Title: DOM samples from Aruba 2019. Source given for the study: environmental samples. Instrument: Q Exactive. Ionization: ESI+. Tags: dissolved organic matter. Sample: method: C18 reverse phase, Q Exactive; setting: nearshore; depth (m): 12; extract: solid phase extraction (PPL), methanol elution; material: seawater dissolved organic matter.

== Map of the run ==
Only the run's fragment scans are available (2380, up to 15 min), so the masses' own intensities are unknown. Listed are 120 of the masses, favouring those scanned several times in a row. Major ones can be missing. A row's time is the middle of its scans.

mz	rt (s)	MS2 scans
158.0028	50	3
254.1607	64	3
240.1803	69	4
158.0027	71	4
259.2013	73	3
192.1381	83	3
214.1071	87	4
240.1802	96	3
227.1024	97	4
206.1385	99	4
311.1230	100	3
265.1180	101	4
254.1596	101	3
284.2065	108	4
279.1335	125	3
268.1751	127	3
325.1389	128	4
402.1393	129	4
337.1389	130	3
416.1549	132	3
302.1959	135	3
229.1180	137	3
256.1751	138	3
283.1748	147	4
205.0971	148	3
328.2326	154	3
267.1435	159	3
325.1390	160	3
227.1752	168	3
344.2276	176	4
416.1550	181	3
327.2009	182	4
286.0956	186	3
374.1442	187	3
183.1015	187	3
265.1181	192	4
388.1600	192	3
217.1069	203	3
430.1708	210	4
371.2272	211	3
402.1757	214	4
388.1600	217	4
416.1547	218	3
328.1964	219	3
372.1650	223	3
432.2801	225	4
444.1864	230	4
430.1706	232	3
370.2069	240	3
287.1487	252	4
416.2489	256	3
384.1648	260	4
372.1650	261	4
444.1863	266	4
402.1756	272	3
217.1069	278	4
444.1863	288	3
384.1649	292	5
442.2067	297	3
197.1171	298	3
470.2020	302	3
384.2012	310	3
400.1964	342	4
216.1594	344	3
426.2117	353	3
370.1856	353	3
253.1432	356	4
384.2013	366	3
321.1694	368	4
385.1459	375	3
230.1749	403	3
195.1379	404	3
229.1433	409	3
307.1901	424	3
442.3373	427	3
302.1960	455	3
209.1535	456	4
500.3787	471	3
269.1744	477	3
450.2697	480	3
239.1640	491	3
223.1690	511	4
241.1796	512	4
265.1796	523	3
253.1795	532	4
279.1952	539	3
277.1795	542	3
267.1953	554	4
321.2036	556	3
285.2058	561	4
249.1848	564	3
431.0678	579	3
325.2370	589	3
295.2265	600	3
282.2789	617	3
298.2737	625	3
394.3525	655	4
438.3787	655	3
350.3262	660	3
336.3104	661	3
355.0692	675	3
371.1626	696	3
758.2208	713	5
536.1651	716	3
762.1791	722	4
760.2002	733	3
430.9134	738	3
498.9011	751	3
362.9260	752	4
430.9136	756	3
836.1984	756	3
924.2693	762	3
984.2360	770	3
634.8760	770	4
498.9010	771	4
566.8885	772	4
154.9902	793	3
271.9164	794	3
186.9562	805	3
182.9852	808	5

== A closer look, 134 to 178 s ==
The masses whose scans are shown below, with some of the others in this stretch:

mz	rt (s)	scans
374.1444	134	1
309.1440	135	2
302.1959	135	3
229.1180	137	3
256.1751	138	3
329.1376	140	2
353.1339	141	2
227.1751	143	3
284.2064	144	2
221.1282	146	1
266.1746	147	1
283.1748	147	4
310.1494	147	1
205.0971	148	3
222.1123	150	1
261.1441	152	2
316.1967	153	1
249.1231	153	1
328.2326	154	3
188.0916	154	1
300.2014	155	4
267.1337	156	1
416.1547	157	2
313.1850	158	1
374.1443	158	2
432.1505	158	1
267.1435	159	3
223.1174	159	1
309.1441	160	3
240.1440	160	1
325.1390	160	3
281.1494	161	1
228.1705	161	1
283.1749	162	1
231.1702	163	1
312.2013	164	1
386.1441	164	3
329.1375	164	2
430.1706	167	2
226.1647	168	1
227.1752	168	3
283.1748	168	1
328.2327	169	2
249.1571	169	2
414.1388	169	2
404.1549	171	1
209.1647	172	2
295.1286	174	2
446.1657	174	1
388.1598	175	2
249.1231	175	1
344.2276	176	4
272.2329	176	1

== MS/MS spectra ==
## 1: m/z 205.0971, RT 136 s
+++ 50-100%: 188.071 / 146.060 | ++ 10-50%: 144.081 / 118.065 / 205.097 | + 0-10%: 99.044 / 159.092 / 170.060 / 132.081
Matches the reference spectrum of Tryptophan. Formula C11H12N2O2, ion [M+H]+, structure NC(Cc1c[nH]c2ccccc12)C(=O)O. Alternative with the same formula: O=C(O)CNCc1c[nH]c2ccccc12.
Assigned peaks:
  118.065: C8H8N+ (loss of C3H5NO2)
  132.081: C9H10N+ (loss of C2H3NO2)
  144.081: C10H10N+ (loss of CH3NO2)
  146.060: C9H8NO+ (loss of C2H5NO)
  159.092: C10H11N2+ (loss of CH2O2)
  170.060: C11H8NO+ (loss of H2O + NH3)
  188.071: C11H10NO2+ (loss of NH3)
  205.097: C11H13N2O2+ (precursor)

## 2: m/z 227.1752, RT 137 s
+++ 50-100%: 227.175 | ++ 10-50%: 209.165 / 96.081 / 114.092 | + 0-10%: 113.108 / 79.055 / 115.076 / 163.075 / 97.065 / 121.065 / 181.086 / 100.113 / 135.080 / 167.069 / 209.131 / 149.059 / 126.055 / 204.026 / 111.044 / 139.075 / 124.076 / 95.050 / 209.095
Composition C12H23N2O2+; not identified further.
Assigned peaks:
  79.055: C6H7+
  96.081: C6H10N+
  113.108: C6H13N2+
  114.092: C6H12NO+
  115.076: C6H11O2+
  209.165: C12H21N2O+ (loss of H2O)
  227.175: C12H23N2O2+ (precursor)

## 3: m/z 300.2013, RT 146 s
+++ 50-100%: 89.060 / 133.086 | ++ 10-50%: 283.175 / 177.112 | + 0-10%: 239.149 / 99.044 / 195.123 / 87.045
Best structure, with high confidence: Hexaethylene glycol, OCCOCCOCCOCCOCCOCCO (C12H26O7, [M+NH4]+). Likely class: Organooxygen compounds.
Ranked candidates for C12H26O7 [M+NH4]+:
  95% Hexaethylene glycol, OCCOCCOCCOCCOCCOCCO
  5% other
Assigned peaks:
  89.060: C4H9O2+ from *CCOCCO
  99.044: C5H7O2+
  133.086: C6H13O3+ from *CCOCCOCCO
  239.149: C10H23O6+ from *OCCOCCOCCOCCOCCO
  283.175: C12H27O7+ (loss of NH3)

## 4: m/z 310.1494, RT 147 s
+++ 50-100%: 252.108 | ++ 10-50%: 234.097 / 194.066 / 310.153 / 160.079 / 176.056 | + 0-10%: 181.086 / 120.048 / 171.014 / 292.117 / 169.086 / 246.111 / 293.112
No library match. Candidate ion formulas, none certain: C12H24NO8+ 0.81. The first would be C12H20O8 as [M+NH4]+. Assuming C12H24NO8+: fragments: 252.108 C9H18NO7+, 234.097 C9H16NO6+, 194.066 C6H12NO6+, 181.086 C10H13O3+, 176.056 C6H10NO5+.

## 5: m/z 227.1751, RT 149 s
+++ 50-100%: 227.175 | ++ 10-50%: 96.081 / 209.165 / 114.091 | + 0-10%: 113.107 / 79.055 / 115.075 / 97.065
Composition C12H23N2O2+; not identified further.
Assigned peaks:
  79.055: C6H7+
  96.081: C6H10N+
  113.107: C6H13N2+
  114.091: C6H12NO+
  115.075: C6H11O2+
  209.165: C12H21N2O+ (loss of H2O)
  227.175: C12H23N2O2+ (precursor)

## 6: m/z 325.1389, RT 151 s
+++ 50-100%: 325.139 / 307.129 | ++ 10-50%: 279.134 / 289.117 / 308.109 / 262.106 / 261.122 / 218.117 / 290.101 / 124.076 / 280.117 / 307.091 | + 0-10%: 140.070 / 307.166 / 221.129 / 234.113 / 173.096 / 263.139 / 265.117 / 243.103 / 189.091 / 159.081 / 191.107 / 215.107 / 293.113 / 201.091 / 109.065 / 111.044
Composition C15H21N2O6+; not identified further.
Assigned peaks:
  109.065: C7H9O+
  111.044: C6H7O2+
  124.076: C7H10NO+
  140.070: C7H10NO2+
  159.081: C11H11O+
  173.096: C12H13O+
  189.091: C12H13O2+
  191.107: C12H15O2+
  201.091: C13H13O2+
  215.107: C14H15O2+
  218.117: C13H16NO2+
  221.129: C12H17N2O2+
  234.113: C13H16NO3+ (loss of C2H5NO3)
  263.139: C14H19N2O3+ (loss of CH2O3)
  279.134: C14H19N2O4+ (loss of CH2O2)
  293.113: C14H17N2O5+ (loss of CH4O)
  307.129: C15H19N2O5+ (loss of H2O)
  325.139: C15H21N2O6+ (precursor)

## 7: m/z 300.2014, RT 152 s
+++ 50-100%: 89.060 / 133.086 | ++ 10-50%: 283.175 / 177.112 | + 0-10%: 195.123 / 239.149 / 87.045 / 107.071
Best structure, with high confidence: Hexaethylene glycol, OCCOCCOCCOCCOCCOCCO (C12H26O7, [M+NH4]+). Likely class: Organooxygen compounds.
Ranked candidates for C12H26O7 [M+NH4]+:
  95% Hexaethylene glycol, OCCOCCOCCOCCOCCOCCO
  5% other
Assigned peaks:
  89.060: C4H9O2+ from *CCOCCO
  133.086: C6H13O3+ from *CCOCCOCCO
  283.175: C12H27O7+ (loss of NH3)

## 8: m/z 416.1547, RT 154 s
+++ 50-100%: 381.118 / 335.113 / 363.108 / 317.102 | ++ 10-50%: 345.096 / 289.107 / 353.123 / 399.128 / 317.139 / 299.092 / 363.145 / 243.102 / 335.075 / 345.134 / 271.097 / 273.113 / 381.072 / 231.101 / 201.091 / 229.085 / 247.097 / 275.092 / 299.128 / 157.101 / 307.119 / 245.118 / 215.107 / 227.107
C18H26NO10+; most likely C18H22O10 as [M+NH4]+. No structure assigned.
Assigned peaks:
  157.101: C12H13+
  201.091: C13H13O2+
  215.107: C14H15O2+
  227.107: C15H15O2+
  231.101: C14H15O3+
  243.102: C15H15O3+
  245.118: C15H17O3+
  247.097: C14H15O4+
  271.097: C16H15O4+
  273.113: C16H17O4+
  275.092: C15H15O5+
  289.107: C16H17O5+
  299.092: C17H15O5+
  307.119: C16H19O6+
  317.102: C17H17O6+
  335.113: C17H19O7+
  345.096: C18H17O7+
  353.123: C17H21O8+ (loss of CH5NO2)
  363.108: C18H19O8+ (loss of 2 H2O + NH3)
  381.118: C18H21O9+ (loss of H2O + NH3)
  399.128: C18H23O10+ (loss of NH3)

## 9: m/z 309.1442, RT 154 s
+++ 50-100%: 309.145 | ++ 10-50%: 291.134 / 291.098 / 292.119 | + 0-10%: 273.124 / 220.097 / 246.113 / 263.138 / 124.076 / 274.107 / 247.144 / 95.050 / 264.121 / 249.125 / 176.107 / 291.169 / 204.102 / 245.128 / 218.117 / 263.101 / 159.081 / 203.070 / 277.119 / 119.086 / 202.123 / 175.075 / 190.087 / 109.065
Composition C15H21N2O5+; not identified further.
Assigned peaks:
  95.050: C6H7O+
  109.065: C7H9O+
  119.086: C9H11+
  124.076: C7H10NO+
  159.081: C11H11O+
  175.075: C11H11O2+
  176.107: C11H14NO+
  190.087: C11H12NO2+
  202.123: C13H16NO+
  203.070: C12H11O3+
  204.102: C12H14NO2+
  218.117: C13H16NO2+ (loss of C2H5NO3)
  220.097: C12H14NO3+ (loss of C3H7NO2)
  245.128: C14H17N2O2+ (loss of CH2O2 + H2O)
  246.113: C14H16NO3+ (loss of CH5NO2)
  247.144: C14H19N2O2+ (loss of CH2O3)
  263.138: C14H19N2O3+ (loss of CH2O2)
  273.124: C15H17N2O3+ (loss of 2 H2O)
  274.107: C15H16NO4+ (loss of H2O + NH3)
  277.119: C14H17N2O4+ (loss of CH4O)
  291.134: C15H19N2O4+ (loss of H2O)
  309.145: C15H21N2O5+ (precursor)

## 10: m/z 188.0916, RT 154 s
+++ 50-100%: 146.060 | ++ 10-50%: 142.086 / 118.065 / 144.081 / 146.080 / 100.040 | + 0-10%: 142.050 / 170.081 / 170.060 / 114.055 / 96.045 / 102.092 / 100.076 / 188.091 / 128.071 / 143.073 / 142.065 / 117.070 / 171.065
C8H14NO4+; most likely C8H13NO4 as [M+H]+. No structure assigned.

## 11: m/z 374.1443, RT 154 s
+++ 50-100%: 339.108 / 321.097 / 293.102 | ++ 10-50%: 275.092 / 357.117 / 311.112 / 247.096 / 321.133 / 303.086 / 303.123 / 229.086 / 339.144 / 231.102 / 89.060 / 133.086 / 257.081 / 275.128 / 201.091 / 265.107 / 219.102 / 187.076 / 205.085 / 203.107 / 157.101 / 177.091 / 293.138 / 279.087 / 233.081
Composition C16H24NO9+; not identified further.
Assigned peaks:
  89.060: C4H9O2+
  133.086: C6H13O3+
  157.101: C12H13+
  177.091: C11H13O2+
  187.076: C12H11O2+
  201.091: C13H13O2+
  203.107: C13H15O2+
  205.085: C12H13O3+
  219.102: C13H15O3+
  229.086: C14H13O3+
  231.102: C14H15O3+
  233.081: C13H13O4+
  247.096: C14H15O4+
  257.081: C15H13O4+
  265.107: C14H17O5+
  275.092: C15H15O5+
  279.087: C14H15O6+
  293.102: C15H17O6+
  303.086: C16H15O6+
  311.112: C15H19O7+ (loss of CH5NO2)
  321.097: C16H17O7+ (loss of 2 H2O + NH3)
  339.108: C16H19O8+ (loss of H2O + NH3)

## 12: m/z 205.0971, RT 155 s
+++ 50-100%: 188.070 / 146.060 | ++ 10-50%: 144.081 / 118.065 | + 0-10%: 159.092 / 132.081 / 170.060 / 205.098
C11H12N2O2, seen as [M+H]+. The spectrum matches Tryptophan, NC(Cc1c[nH]c2ccccc12)C(=O)O (MSI level 2). Alternative with the same formula: O=C(O)CNCc1c[nH]c2ccccc12.
Assigned peaks:
  118.065: C8H8N+ (loss of C3H5NO2)
  132.081: C9H10N+ (loss of C2H3NO2)
  144.081: C10H10N+ (loss of CH3NO2)
  146.060: C9H8NO+ (loss of C2H5NO)
  159.092: C10H11N2+ (loss of CH2O2)
  170.060: C11H8NO+ (loss of H2O + NH3)
  188.070: C11H10NO2+ (loss of NH3)
  205.098: C11H13N2O2+ (precursor)

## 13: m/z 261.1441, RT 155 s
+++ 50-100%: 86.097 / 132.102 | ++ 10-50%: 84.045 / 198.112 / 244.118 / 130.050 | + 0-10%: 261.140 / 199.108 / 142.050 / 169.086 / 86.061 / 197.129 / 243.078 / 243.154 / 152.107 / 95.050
C11H20N2O5, seen as [M+H]+. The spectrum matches gamma-Glutamylleucine, C(=O)(CCC(N)C(=O)O)NC(CC(C)C)C(=O)O (MSI level 2). Regioisomers cannot be ruled out by MS2. Belongs to Organic acids and derivatives > Carboxylic acids and derivatives.
Assigned peaks:
  84.045: C4H6NO+
  86.061: C4H8NO+
  86.097: C5H12N+
  130.050: C5H8NO3+
  132.102: C6H14NO2+
  142.050: C6H8NO3+
  152.107: C9H14NO+
  169.086: C9H13O3+ (loss of C2H8N2O2)
  198.112: C10H16NO3+ (loss of CH5NO2)
  244.118: C11H18NO5+ (loss of NH3)

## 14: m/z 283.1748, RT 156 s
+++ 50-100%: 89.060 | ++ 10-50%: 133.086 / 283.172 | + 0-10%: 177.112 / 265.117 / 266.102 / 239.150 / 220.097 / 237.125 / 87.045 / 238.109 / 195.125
[M+H]+, C12H26O7, OCCOCCOCCOCCOCCOCCO, Hexaethylene glycol [level 2]. Belongs to Organic oxygen compounds > Organooxygen compounds.
Assigned peaks:
  87.045: C4H7O2+
  89.060: C4H9O2+ from *CCOCCO
  133.086: C6H13O3+ from *CCOCCOCCO
  177.112: C8H17O4+ from *CCOCCOCCOCCO
  239.150: C10H23O6+ (loss of C2H4O)

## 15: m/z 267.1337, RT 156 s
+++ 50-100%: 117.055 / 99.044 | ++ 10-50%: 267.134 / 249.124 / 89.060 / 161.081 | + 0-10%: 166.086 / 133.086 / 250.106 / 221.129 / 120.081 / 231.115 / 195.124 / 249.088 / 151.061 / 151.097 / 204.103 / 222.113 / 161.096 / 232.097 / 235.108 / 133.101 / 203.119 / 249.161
C13H19N2O4+; most likely C13H18N2O4 as [M+H]+. No structure assigned.
Assigned peaks:
  89.060: C4H9O2+
  99.044: C5H7O2+
  117.055: C5H9O3+
  120.081: C8H10N+
  133.086: C6H13O3+
  161.081: C7H13O4+
  166.086: C9H12NO2+
  221.129: C12H17N2O2+ (loss of CH2O2)
  249.124: C13H17N2O3+ (loss of H2O)
  267.134: C13H19N2O4+ (precursor)

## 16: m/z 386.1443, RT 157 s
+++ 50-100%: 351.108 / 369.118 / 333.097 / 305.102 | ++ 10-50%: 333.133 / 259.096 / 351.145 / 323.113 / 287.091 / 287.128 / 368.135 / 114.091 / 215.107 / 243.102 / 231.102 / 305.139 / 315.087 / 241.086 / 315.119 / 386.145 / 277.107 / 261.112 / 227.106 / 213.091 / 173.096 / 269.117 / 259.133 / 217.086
Composition C17H24NO9+; not identified further.
Assigned peaks:
  173.096: C12H13O+
  213.091: C14H13O2+
  215.107: C14H15O2+
  217.086: C13H13O3+
  227.106: C15H15O2+
  231.102: C14H15O3+
  241.086: C15H13O3+
  243.102: C15H15O3+
  259.096: C15H15O4+
  259.133: C16H19O3+
  261.112: C15H17O4+
  277.107: C15H17O5+
  287.091: C16H15O5+
  305.102: C16H17O6+
  315.087: C17H15O6+
  323.113: C16H19O7+ (loss of CH5NO2)
  333.097: C17H17O7+ (loss of 2 H2O + NH3)
  351.108: C17H19O8+ (loss of H2O + NH3)
  368.135: C17H22NO8+ (loss of H2O)
  369.118: C17H21O9+ (loss of NH3)
  386.145: C17H24NO9+ (precursor)

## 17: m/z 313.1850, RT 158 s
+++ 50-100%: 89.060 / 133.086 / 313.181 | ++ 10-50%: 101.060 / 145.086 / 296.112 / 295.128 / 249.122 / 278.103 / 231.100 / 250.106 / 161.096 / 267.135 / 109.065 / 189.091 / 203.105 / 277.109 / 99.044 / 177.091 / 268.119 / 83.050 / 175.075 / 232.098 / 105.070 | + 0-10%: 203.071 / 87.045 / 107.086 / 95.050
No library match. Candidate ion formulas, none certain: C13H29O8+ 0.32. By mass alone: 145.086 C7H13O3+, 133.086 C6H13O3+, 109.065 C7H9O+, 107.086 C8H11+, 105.070 C8H9+, 101.060 C5H9O2+, 99.044 C5H7O2+, 95.050 C6H7O+, 89.060 C4H9O2+, 87.045 C4H7O2+. Possible markers: 133.086 (polyethylene glycol unit), 89.060 (polyethylene glycol unit).

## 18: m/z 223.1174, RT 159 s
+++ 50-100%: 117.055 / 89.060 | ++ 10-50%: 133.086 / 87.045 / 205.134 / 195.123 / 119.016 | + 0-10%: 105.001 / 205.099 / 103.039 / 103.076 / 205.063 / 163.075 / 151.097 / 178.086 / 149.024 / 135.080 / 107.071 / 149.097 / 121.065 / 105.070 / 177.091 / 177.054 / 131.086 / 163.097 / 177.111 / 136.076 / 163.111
C9H19O6+; most likely C9H18O6 as [M+H]+. No structure assigned.
Assigned peaks:
  87.045: C4H7O2+
  89.060: C4H9O2+
  103.039: C4H7O3+
  103.076: C5H11O2+
  107.071: C4H11O3+
  117.055: C5H9O3+
  133.086: C6H13O3+ (loss of C3H6O3)
  151.097: C6H15O4+ (loss of C3H4O2)
  195.123: C8H19O5+ (loss of CO)

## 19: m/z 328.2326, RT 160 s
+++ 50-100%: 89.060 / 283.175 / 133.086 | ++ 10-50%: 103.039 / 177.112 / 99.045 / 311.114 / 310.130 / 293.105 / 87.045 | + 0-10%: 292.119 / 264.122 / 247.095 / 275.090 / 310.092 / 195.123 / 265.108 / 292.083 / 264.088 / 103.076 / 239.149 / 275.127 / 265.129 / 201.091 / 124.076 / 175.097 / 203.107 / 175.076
C14H34NO7+; most likely C14H30O7 as [M+NH4]+. No structure assigned. Likely class: Organooxygen compounds.
Assigned peaks:
  87.045: C4H7O2+
  89.060: C4H9O2+
  99.045: C5H7O2+
  103.039: C4H7O3+
  103.076: C5H11O2+
  133.086: C6H13O3+
  175.097: C8H15O4+
  177.112: C8H17O4+
  195.123: C8H19O5+
  239.149: C10H23O6+ (loss of C4H11NO)
  283.175: C12H27O7+ (loss of C2H7N)

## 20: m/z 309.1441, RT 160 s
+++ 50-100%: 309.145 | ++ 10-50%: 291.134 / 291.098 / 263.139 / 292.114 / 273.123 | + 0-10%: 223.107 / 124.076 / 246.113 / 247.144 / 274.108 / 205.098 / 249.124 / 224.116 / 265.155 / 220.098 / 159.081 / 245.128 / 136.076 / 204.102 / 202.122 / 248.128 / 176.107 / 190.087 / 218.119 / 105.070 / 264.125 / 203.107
Composition C15H21N2O5+; not identified further.
Assigned peaks:
  105.070: C8H9+
  124.076: C7H10NO+
  136.076: C8H10NO+
  159.081: C11H11O+
  176.107: C11H14NO+
  190.087: C11H12NO2+
  202.122: C13H16NO+
  203.107: C13H15O2+
  204.102: C12H14NO2+
  205.098: C11H13N2O2+
  218.119: C13H16NO2+ (loss of C2H5NO3)
  223.107: C11H15N2O3+ (loss of C4H6O2)
  224.116: C11H16N2O3+•
  245.128: C14H17N2O2+ (loss of CH2O2 + H2O)
  246.113: C14H16NO3+ (loss of CH5NO2)
  247.144: C14H19N2O2+ (loss of CH2O3)
  248.128: C14H18NO3+ (loss of CH3NO2)
  249.124: C13H17N2O3+ (loss of C2H4O2)
  263.139: C14H19N2O3+ (loss of CH2O2)
  265.155: C14H21N2O3+ (loss of CO2)
  273.123: C15H17N2O3+ (loss of 2 H2O)
  274.108: C15H16NO4+ (loss of H2O + NH3)
  291.134: C15H19N2O4+ (loss of H2O)
  309.145: C15H21N2O5+ (precursor)

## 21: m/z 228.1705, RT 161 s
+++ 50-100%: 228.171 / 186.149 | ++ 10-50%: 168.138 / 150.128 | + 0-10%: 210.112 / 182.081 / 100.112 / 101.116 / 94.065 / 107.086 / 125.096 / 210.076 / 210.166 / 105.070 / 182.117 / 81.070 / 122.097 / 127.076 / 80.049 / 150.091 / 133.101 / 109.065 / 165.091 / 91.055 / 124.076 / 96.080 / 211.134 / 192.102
Best ion formula, uncertain: C11H22N3O2+.
Assigned peaks:
  94.065: C6H8N+
  100.112: C6H14N+
  107.086: C8H11+
  150.128: C10H16N+ (loss of CH6N2O2)
  168.138: C10H18NO+ (loss of CH4N2O)
  186.149: C10H20NO2+ (loss of CH2N2)
  228.171: C11H22N3O2+ (precursor)

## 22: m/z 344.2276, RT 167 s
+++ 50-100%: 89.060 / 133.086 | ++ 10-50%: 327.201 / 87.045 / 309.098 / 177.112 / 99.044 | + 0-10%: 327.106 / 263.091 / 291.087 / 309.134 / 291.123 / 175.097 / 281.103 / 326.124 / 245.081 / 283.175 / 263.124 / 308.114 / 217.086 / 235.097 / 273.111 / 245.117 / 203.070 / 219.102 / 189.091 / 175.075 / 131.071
Likely heptaethylene glycol, OCCOCCOCCOCCOCCOCCOCCO (C14H30O8, [M+NH4]+). Likely class: Organooxygen compounds.
Ranked candidates for C14H30O8 [M+NH4]+:
  89% heptaethylene glycol, OCCOCCOCCOCCOCCOCCOCCO
  11% other
Assigned peaks:
  87.045: C4H7O2+
  89.060: C4H9O2+ from *CCOCCO
  99.044: C5H7O2+
  133.086: C6H13O3+ from *CCOCCOCCO
  175.097: C8H15O4+
  177.112: C8H17O4+ from *CCOCCOCCOCCO
  283.175: C12H27O7+ from *OCCOCCOCCOCCOCCOCCO
  327.201: C14H31O8+ (loss of NH3)

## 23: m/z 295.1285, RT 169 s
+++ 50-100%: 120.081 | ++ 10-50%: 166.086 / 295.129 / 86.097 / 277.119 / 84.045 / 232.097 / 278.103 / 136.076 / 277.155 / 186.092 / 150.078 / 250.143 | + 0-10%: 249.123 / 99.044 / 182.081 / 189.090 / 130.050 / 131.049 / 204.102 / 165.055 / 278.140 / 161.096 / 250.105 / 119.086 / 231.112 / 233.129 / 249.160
Likely Glutamylphenylalanine, NC(CCC(=O)NC(Cc1ccccc1)C(=O)O)C(=O)O (C14H18N2O5, [M+H]+).
Ranked candidates for C14H18N2O5 [M+H]+:
  79% Glutamylphenylalanine, NC(CCC(=O)NC(Cc1ccccc1)C(=O)O)C(=O)O
  21% other
Assigned peaks:
  84.045: C4H6NO+
  86.097: C5H12N+
  99.044: C5H7O2+
  120.081: C8H10N+ phenylalanine immonium
  130.050: C5H8NO3+ from *C(=O)CCC(N)C(=O)O
  131.049: C9H7O+
  136.076: C8H10NO+
  161.096: C11H13O+
  165.055: C9H9O3+
  166.086: C9H12NO2+ from *NC(Cc1ccccc1)C(=O)O
  182.081: C9H12NO3+
  186.092: C12H12NO+
  204.102: C12H14NO2+ (loss of C2H5NO3)
  232.097: C13H14NO3+ (loss of CH5NO2)
  249.123: C13H17N2O3+ (loss of CH2O2)
  277.119: C14H17N2O4+ (loss of H2O)
  278.103: C14H16NO5+ (loss of NH3)
  295.129: C14H19N2O5+ (precursor)

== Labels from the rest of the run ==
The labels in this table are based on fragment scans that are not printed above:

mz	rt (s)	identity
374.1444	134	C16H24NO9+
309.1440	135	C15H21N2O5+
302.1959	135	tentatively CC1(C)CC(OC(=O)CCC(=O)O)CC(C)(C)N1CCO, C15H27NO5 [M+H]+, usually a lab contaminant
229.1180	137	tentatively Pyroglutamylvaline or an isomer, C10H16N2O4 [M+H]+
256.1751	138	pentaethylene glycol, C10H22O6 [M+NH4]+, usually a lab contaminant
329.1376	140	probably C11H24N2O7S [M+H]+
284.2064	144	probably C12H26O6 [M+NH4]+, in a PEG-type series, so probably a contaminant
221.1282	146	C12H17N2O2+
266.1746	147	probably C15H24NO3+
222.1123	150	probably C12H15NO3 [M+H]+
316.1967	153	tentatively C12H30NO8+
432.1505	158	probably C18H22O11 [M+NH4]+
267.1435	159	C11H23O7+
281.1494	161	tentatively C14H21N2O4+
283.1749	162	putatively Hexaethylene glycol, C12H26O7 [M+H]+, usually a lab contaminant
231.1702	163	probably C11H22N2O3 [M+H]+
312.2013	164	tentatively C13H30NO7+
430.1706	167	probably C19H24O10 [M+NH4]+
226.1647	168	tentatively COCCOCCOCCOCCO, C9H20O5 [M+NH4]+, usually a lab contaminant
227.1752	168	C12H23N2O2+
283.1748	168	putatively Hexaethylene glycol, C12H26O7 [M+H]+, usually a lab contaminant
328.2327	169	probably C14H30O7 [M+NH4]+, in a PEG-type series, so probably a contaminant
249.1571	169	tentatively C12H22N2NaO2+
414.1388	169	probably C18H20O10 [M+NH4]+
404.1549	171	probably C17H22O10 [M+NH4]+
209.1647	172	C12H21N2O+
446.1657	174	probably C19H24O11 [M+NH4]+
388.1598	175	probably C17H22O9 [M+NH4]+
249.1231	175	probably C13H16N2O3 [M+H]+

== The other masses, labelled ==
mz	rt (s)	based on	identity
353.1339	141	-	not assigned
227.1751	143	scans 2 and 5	C12H23N2O2+
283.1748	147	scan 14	putatively Hexaethylene glycol, C12H26O7 [M+H]+, usually a lab contaminant
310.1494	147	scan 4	not assigned
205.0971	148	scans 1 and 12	putatively Tryptophan or an isomer, C11H12N2O2 [M+H]+
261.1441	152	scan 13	putatively gamma-Glutamylleucine or an isomer, C11H20N2O5 [M+H]+
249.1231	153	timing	probably [M+H-H2O]+ of the molecule that gives 267.1337 (C13H18N2O4)
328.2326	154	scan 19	probably C14H30O7 [M+NH4]+, in a PEG-type series, so probably a contaminant
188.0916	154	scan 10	probably C8H13NO4 [M+H]+
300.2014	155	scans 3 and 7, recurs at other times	Hexaethylene glycol, C12H26O7 [M+NH4]+, usually a lab contaminant (perhaps background, or a peak's tail)
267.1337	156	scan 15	probably C13H18N2O4 [M+H]+
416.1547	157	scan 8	probably C18H22O10 [M+NH4]+
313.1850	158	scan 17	not assigned
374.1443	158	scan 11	C16H24NO9+
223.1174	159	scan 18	probably C9H18O6 [M+H]+
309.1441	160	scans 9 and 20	C15H21N2O5+
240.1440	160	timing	probably [M+NH4]+ of the molecule that gives 223.1174 (C9H18O6)
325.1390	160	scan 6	C15H21N2O6+
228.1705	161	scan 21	tentatively C11H22N3O2+
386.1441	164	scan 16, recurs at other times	C17H24NO9+ (perhaps background, or a peak's tail)
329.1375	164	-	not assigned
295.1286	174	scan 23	likely Glutamylphenylalanine, C14H18N2O5 [M+H]+
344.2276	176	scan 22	likely heptaethylene glycol, C14H30O8 [M+NH4]+, usually a lab contaminant
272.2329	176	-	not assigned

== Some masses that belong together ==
- At 156 s, 2 masses probably come from one molecule, C13H18N2O4: 267.1337 [M+H]+ and 249.1231 [M+H-H2O]+.
- At 159 s, 2 masses probably come from one molecule, C9H18O6: 223.1174 [M+H]+ and 240.1440 [M+NH4]+.